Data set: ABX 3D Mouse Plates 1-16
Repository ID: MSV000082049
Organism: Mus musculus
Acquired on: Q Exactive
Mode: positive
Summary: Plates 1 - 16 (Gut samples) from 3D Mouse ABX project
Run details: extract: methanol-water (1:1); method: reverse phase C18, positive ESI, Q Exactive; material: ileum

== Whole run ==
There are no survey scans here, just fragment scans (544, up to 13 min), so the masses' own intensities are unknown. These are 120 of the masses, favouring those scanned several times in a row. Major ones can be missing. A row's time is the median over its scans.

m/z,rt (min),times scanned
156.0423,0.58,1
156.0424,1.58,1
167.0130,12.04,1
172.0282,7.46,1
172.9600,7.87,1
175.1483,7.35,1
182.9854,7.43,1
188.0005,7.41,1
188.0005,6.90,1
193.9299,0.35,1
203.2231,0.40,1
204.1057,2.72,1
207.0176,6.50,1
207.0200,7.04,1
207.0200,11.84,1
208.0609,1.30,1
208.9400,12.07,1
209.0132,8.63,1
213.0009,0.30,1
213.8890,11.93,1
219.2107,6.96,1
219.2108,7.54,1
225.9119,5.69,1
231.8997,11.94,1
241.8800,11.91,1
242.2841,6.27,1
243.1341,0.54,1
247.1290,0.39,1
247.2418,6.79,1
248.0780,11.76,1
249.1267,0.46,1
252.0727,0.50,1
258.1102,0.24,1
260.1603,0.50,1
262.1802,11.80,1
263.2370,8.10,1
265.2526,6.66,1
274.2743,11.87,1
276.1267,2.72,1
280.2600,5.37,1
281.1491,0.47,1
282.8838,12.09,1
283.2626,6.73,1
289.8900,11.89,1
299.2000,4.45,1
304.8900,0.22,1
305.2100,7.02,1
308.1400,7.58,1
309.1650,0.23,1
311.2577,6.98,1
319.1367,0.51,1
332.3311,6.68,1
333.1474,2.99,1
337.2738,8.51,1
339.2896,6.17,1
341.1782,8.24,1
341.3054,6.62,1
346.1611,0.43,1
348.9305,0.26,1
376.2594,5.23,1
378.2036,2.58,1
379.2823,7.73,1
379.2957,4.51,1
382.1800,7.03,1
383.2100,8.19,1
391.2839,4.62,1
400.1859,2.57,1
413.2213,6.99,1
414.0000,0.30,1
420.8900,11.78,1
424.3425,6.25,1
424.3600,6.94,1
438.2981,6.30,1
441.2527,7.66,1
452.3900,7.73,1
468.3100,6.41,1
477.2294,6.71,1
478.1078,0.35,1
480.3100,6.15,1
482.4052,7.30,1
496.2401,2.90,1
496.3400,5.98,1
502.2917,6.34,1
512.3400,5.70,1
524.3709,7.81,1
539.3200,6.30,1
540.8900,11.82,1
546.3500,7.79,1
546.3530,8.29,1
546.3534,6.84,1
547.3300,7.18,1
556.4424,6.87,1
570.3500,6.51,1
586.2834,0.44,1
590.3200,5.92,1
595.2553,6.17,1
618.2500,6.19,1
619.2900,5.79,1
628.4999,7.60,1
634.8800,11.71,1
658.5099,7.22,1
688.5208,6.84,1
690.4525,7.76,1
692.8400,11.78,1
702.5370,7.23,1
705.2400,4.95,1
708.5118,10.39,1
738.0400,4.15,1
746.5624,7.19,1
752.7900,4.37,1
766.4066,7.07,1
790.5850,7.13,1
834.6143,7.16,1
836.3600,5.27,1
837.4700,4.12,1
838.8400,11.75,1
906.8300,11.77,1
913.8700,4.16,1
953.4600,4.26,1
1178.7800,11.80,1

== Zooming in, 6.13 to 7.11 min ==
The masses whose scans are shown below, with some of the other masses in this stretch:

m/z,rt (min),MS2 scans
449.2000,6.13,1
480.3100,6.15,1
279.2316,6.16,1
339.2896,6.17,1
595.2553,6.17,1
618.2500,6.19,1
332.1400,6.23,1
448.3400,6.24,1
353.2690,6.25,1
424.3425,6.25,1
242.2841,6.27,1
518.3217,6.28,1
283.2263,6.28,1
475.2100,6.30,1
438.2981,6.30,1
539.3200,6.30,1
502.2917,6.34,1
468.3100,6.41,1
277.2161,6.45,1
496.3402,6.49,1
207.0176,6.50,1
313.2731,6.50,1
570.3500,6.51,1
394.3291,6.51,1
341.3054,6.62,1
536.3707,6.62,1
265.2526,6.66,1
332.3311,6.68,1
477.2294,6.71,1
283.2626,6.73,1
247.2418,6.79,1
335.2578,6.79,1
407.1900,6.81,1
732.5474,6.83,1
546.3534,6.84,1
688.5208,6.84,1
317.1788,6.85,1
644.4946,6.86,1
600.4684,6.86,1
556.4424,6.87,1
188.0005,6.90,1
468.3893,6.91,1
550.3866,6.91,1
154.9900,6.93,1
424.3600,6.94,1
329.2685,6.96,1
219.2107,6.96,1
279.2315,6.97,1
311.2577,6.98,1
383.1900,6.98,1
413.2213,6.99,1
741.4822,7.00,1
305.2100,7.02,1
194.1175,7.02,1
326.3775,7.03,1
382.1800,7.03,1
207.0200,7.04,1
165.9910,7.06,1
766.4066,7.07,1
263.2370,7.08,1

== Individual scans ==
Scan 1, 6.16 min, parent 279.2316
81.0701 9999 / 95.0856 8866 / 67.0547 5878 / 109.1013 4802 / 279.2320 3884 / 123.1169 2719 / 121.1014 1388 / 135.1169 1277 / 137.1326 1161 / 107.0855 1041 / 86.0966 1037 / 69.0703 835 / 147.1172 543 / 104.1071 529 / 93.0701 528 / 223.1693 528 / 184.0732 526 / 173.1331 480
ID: [M+H]+ of FA 18:3, C18H30O2; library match, given at the level the spectrum supports. Class: fatty acid.
Assigned peaks: 67.0547 C5H7+ | 69.0703 C5H9+ | 81.0701 C6H9+ | 93.0701 C7H9+ | 95.0856 C7H11+ | 107.0855 C8H11+ | 109.1013 C8H13+ | 121.1014 C9H13+ | 123.1169 C9H15+ | 135.1169 C10H15+ | 137.1326 C10H17+ | 147.1172 C11H15+ | 223.1693 C14H23O2+ loss of C4H8 | 279.2320 precursor

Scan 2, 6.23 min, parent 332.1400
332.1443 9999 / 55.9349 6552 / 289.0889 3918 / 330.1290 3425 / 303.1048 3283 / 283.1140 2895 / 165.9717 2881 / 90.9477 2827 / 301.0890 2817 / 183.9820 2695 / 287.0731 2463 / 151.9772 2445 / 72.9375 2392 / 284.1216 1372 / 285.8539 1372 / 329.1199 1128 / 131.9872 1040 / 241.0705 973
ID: Probably not a sample metabolite as such: iron adduct ion, FeC14H27N3ONa+. Confidence 0.78.

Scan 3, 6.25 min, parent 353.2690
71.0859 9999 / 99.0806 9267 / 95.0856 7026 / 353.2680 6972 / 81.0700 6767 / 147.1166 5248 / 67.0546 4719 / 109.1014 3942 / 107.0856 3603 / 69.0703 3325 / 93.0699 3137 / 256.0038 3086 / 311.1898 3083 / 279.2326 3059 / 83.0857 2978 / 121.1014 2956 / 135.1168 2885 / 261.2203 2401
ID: The ion is C21H37O4+. Confidence 1.00.
Assigned peaks: 67.0546 C5H7+ | 69.0703 C5H9+ | 71.0859 C5H11+ | 81.0700 C6H9+ | 83.0857 C6H11+ | 93.0699 C7H9+ | 95.0856 C7H11+ | 99.0806 C6H11O+ | 107.0856 C8H11+ | 109.1014 C8H13+ | 121.1014 C9H13+ | 135.1168 C10H15+ | 147.1166 C11H15+ | 279.2326 C18H31O2+ loss of C3H6O2 | 353.2680 precursor

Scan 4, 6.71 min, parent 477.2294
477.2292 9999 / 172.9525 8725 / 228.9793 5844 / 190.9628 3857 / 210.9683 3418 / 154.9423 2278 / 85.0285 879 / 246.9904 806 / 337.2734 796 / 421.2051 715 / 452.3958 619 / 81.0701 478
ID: By mass alone: 85.0285 C4H5O2+, 81.0701 C6H9+.

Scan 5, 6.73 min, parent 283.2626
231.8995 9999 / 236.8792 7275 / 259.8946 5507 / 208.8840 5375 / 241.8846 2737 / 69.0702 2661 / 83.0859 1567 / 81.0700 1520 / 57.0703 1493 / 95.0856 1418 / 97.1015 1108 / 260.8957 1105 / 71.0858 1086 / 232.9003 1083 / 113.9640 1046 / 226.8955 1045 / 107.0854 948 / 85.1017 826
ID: Best ion formula, uncertain: C18H35O2+. Much of the strong signal is not assigned to this ion.

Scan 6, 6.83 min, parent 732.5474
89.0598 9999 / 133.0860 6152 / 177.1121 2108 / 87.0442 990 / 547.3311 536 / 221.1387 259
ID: Tentatively CCCCCCCCCCCCOCCOCCOCCOCCOCCOCCOCCOCCOCCOCCOCCOCCO or a related isomer (C36H74O13, [M+NH4]+). Confidence 0.59. Likely class: Organooxygen compounds.
Assigned peaks: 87.0442 C4H7O2+ | 89.0598 C4H9O2+ | 133.0860 C6H13O3+ | 177.1121 C8H17O4+ | 547.3311 C24H51O13+

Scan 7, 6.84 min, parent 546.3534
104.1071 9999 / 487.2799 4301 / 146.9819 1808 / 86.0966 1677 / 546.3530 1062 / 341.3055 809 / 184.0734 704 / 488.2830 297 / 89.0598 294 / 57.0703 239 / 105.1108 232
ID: C26H54NNaO7P+; most likely C26H54NO7P as [M+Na]+. No structure assigned. Confidence 0.99.
Assigned peaks: 86.0966 C5H12N+ | 104.1071 C5H14NO+ | 146.9819 C2H5NaO4P+ | 341.3055 C21H41O3+ | 487.2799 C23H45NaO7P+ loss of C3H9N | 546.3530 precursor

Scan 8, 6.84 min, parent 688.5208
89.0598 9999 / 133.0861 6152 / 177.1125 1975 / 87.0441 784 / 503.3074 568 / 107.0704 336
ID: C34H74NO12+; most likely C34H70O12 as [M+NH4]+. No structure assigned. Confidence 0.89. Likely class: Organooxygen compounds.
Assigned peaks: 87.0441 C4H7O2+ | 89.0598 C4H9O2+ | 133.0861 C6H13O3+ | 177.1125 C8H17O4+ | 503.3074 C22H47O12+
Candidates for C34H70O12 [M+NH4]+, with the chance of each: CCCCCCCCCCCCOCCOCCOCCOCCOCCOCCOCCOCCOCCOCCOCCO (0.36) | CCCCCCCCCCC(C)OCCOCCOCCOCCOCCOCCOCCOCCOCCOCCOCCO (in silico) (0.04) | other (0.60)

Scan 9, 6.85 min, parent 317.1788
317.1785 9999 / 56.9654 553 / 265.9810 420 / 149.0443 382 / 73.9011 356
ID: Best ion formula, uncertain: C17H25N4S+. A better scan would help confirm this.

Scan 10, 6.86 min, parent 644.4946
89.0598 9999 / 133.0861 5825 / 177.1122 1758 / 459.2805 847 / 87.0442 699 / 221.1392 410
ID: C32H70NO11+; most likely C32H66O11 as [M+NH4]+. No structure assigned. Confidence 0.90.
Assigned peaks: 87.0442 C4H7O2+ | 89.0598 C4H9O2+ | 133.0861 C6H13O3+ | 177.1122 C8H17O4+ | 221.1392 C10H21O5+ | 459.2805 C20H43O11+
Candidates for C32H66O11 [M+NH4]+, with the chance of each: CCCCCCCCCCCCOCCOCCOCCOCCOCCOCCOCCOCCOCCOCCO (0.37) | CC(C)CC(C)CC(CC(C)C)OCCOCCOCCOCCOCCOCCOCCOCCOCCOCCO (0.06) | CCCCCCCCCCC(C)OCCOCCOCCOCCOCCOCCOCCOCCOCCOCCO (in silico) (0.04) | other (0.53)

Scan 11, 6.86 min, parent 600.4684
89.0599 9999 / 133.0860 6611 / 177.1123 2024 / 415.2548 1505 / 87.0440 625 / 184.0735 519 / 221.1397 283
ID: [M+NH4]+ of C30H62O10; probably Polidocanol, CCCCCCCCCCCCOCCOCCOCCOCCOCCOCCOCCOCCOCCO or a near isomer. Confidence 0.86. Likely class: Organooxygen compounds.
Assigned peaks: 87.0440 C4H7O2+ | 89.0599 C4H9O2+ | 133.0860 C6H13O3+ | 177.1123 C8H17O4+ | 415.2548 C18H39O10+

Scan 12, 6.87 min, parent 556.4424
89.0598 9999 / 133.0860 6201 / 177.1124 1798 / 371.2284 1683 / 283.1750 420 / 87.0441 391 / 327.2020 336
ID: [M+NH4]+ of C28H58O9; probably Octaethylene glycol monododecyl ether, CCCCCCCCCCCCOCCOCCOCCOCCOCCOCCOCCOCCO or a near isomer. Confidence 0.74. Likely class: Organooxygen compounds.
Assigned peaks: 89.0598 C4H9O2+ | 133.0860 C6H13O3+ | 177.1124 C8H17O4+ | 283.1750 C12H27O7+ | 371.2284 C16H35O9+

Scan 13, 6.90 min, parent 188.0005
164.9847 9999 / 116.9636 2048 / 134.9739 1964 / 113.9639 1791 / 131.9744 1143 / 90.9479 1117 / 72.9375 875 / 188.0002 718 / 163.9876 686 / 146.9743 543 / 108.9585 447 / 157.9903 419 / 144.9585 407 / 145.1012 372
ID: Likely inorganic or metal-containing ion. Confidence 0.80.

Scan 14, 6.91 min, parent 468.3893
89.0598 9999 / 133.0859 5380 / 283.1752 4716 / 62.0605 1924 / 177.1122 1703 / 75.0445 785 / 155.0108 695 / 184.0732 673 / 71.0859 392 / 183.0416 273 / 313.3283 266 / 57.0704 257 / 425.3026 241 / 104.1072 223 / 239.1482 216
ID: C24H54NO7+; most likely C24H50O7 as [M+NH4]+. No structure assigned. Confidence 0.87. Likely class: Organooxygen compounds.
Assigned peaks: 75.0445 C3H7O2+ | 283.1752 C12H27O7+
Candidates for C24H50O7 [M+NH4]+, with the chance of each: Hexaethylene glycol monododecyl ether, CCCCCCCCCCCCOCCOCCOCCOCCOCCOCCO (0.15) | CCCCCCCCCCC(C)OCCOCCOCCOCCOCCOCCO (in silico) (0.05) | CCCCCCCC(CCCC)OCCOCCOCCOCCOCCOCCO (0.04) | other (0.76)

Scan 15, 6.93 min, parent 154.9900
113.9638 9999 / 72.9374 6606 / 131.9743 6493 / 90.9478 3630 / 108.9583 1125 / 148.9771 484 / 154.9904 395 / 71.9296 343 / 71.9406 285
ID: Likely inorganic or metal-containing ion. Confidence 0.80.

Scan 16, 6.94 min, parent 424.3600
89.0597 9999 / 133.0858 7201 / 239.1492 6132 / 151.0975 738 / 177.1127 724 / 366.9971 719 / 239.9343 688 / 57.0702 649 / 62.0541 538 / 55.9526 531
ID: By mass alone: 133.0858 C6H13O3+, 89.0597 C4H9O2+, 57.0702 C4H9+.

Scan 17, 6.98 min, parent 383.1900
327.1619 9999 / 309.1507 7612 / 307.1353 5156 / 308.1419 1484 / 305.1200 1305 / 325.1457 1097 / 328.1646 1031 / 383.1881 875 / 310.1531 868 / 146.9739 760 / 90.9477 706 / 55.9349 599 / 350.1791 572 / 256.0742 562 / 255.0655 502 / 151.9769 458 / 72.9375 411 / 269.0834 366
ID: Probably not a sample metabolite as such: iron adduct ion, FeC14H37N3O3S+. Confidence 0.61.

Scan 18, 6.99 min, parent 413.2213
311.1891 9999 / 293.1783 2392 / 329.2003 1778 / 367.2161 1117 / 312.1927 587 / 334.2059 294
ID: Neutral losses: CH2O2 to 367.2161. Formula candidates: C19H33N4O4S+, score 0.52. If right, neutral C19H32N4O4S, [M+H]+. Assuming C19H33N4O4S+: assigned ions: 367.2161 C18H31N4O2S+, 329.2003 C15H29N4O2S+, 311.1891 C15H27N4OS+, 293.1783 C14H29O4S+.

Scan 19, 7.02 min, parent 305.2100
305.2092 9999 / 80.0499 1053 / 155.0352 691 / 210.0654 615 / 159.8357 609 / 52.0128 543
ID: Best ion formula, uncertain: C17H30NaO3+. This ion alone may not settle the call.

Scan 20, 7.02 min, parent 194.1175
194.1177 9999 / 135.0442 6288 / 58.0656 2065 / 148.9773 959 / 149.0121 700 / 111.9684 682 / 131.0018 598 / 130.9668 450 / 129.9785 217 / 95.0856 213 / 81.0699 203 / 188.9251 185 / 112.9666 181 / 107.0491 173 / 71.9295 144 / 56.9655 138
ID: The ion is C11H16NO2+. A better scan would help confirm this. Confidence 0.97.
Assigned peaks: 58.0656 C3H8N+ | 135.0442 C8H7O2+ loss of C3H9N | 194.1177 precursor
Candidates for C11H16NO2 [M]+, with the chance of each: (4-carboxyphenyl)methyl-trimethylazanium, C[N+](C)(C)Cc1ccc(C(=O)O)cc1 (0.47) | other (0.53)

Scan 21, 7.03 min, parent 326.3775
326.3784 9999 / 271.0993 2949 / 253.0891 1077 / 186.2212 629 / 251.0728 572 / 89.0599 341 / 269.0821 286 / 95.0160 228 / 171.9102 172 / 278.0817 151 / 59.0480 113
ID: Best ion formula, uncertain: C22H48N+.

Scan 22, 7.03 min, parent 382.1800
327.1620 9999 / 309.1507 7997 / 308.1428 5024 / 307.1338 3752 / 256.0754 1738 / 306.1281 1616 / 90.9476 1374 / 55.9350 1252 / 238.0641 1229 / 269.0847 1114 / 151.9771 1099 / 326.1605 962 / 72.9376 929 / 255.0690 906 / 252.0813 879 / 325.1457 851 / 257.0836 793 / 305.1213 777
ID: Probably not a sample metabolite as such: iron adduct ion, FeC16H37NO3Cl+. Confidence 0.69.

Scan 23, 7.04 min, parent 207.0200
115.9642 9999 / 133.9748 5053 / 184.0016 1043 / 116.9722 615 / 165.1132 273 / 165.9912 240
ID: Likely inorganic or metal-containing ion. A better scan would help confirm this. Confidence 0.78.

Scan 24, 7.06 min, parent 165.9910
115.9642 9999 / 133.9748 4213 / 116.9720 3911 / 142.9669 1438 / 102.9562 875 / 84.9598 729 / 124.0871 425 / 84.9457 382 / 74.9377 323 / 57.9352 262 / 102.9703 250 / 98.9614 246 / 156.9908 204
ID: Likely inorganic or metal-containing ion. Confidence 0.80.

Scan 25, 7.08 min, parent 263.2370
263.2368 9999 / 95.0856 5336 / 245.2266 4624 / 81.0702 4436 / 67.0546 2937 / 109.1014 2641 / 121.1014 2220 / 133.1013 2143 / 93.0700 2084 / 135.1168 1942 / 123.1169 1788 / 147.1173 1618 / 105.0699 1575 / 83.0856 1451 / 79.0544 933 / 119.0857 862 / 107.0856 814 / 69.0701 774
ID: The ion is C18H31O+. Confidence 1.00. Likely class: Fatty Acyls.
Assigned peaks: 67.0546 C5H7+ | 69.0701 C5H9+ | 79.0544 C6H7+ | 81.0702 C6H9+ | 83.0856 C6H11+ | 93.0700 C7H9+ | 95.0856 C7H11+ | 105.0699 C8H9+ | 107.0856 C8H11+ | 109.1014 C8H13+ | 119.0857 C9H11+ | 121.1014 C9H13+ | 123.1169 C9H15+ | 133.1013 C10H13+ | 135.1168 C10H15+ | 147.1173 C11H15+ | 245.2266 C18H29+ loss of H2O | 263.2368 precursor

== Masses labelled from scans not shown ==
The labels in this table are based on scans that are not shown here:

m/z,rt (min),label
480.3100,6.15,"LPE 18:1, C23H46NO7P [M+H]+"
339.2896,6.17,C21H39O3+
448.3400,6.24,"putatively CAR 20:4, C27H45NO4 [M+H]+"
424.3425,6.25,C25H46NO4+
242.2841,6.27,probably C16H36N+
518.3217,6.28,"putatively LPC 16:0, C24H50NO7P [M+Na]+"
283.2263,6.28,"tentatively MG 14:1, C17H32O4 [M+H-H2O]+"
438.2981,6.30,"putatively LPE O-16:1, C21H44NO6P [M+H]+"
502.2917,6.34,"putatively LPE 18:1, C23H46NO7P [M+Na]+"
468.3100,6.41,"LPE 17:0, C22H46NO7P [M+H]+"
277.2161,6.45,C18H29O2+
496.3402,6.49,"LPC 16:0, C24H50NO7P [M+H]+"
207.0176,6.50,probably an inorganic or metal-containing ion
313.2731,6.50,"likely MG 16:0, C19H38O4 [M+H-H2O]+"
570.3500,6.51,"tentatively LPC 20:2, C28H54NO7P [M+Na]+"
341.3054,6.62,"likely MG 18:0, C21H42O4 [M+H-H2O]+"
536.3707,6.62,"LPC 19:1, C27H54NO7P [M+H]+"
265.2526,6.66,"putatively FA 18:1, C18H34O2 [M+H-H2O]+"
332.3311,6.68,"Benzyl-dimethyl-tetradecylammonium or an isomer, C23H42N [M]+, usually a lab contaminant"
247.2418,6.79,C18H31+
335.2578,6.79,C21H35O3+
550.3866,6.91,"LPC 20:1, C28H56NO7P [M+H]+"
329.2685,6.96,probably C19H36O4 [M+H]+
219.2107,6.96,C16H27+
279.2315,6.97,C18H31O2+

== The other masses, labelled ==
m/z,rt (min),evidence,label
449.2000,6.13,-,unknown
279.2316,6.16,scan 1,"putatively FA 18:3, C18H30O2 [M+H]+"
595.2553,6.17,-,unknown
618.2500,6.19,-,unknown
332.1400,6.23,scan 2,probably an iron adduct ion
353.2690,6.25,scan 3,C21H37O4+
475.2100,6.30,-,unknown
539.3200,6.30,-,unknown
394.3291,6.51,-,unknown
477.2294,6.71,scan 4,unknown
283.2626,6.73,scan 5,tentatively C18H35O2+ (the spectrum may be mixed)
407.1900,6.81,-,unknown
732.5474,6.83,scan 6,"tentatively CCCCCCCCCCCCOCCOCCOCCOCCOCCOCCOCCOCCOCCOCCOCCOCCO or an isomer, C36H74O13 [M+NH4]+, usually a lab contaminant"
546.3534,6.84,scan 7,probably C26H54NO7P [M+Na]+
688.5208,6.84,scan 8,"probably C34H70O12 [M+NH4]+, in a PEG-type series, so probably a contaminant"
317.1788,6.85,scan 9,tentatively C17H25N4S+
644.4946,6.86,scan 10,"probably C32H66O11 [M+NH4]+, in a PEG-type series, so probably a contaminant"
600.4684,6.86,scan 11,"likely Polidocanol or an isomer, C30H62O10 [M+NH4]+, usually a lab contaminant"
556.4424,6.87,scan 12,"likely Octaethylene glycol monododecyl ether or an isomer, C28H58O9 [M+NH4]+, usually a lab contaminant"
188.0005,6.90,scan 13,probably an inorganic or metal-containing ion
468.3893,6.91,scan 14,"probably C24H50O7 [M+NH4]+, in a PEG-type series, so probably a contaminant"
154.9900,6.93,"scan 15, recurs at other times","probably an inorganic or metal-containing ion (perhaps background, or a peak's tail)"
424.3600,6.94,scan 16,unknown
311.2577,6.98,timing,probably [M+H-H2O]+ of the molecule that gives 329.2685 (C19H36O4)
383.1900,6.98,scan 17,probably an iron adduct ion
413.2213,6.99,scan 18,unknown
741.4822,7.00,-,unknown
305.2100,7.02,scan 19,tentatively C17H30NaO3+
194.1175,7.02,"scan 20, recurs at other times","probably C11H16NO2+ (perhaps background, or a peak's tail)"
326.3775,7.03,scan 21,tentatively C22H48N+
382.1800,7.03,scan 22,probably an iron adduct ion
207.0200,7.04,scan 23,probably an inorganic or metal-containing ion
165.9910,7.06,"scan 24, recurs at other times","probably an inorganic or metal-containing ion (perhaps background, or a peak's tail)"
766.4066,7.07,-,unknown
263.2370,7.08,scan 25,C18H31O+

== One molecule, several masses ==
- At 6.96 min, 2 masses probably come from one molecule, C19H36O4: 329.2685 [M+H]+ and 311.2577 [M+H-H2O]+.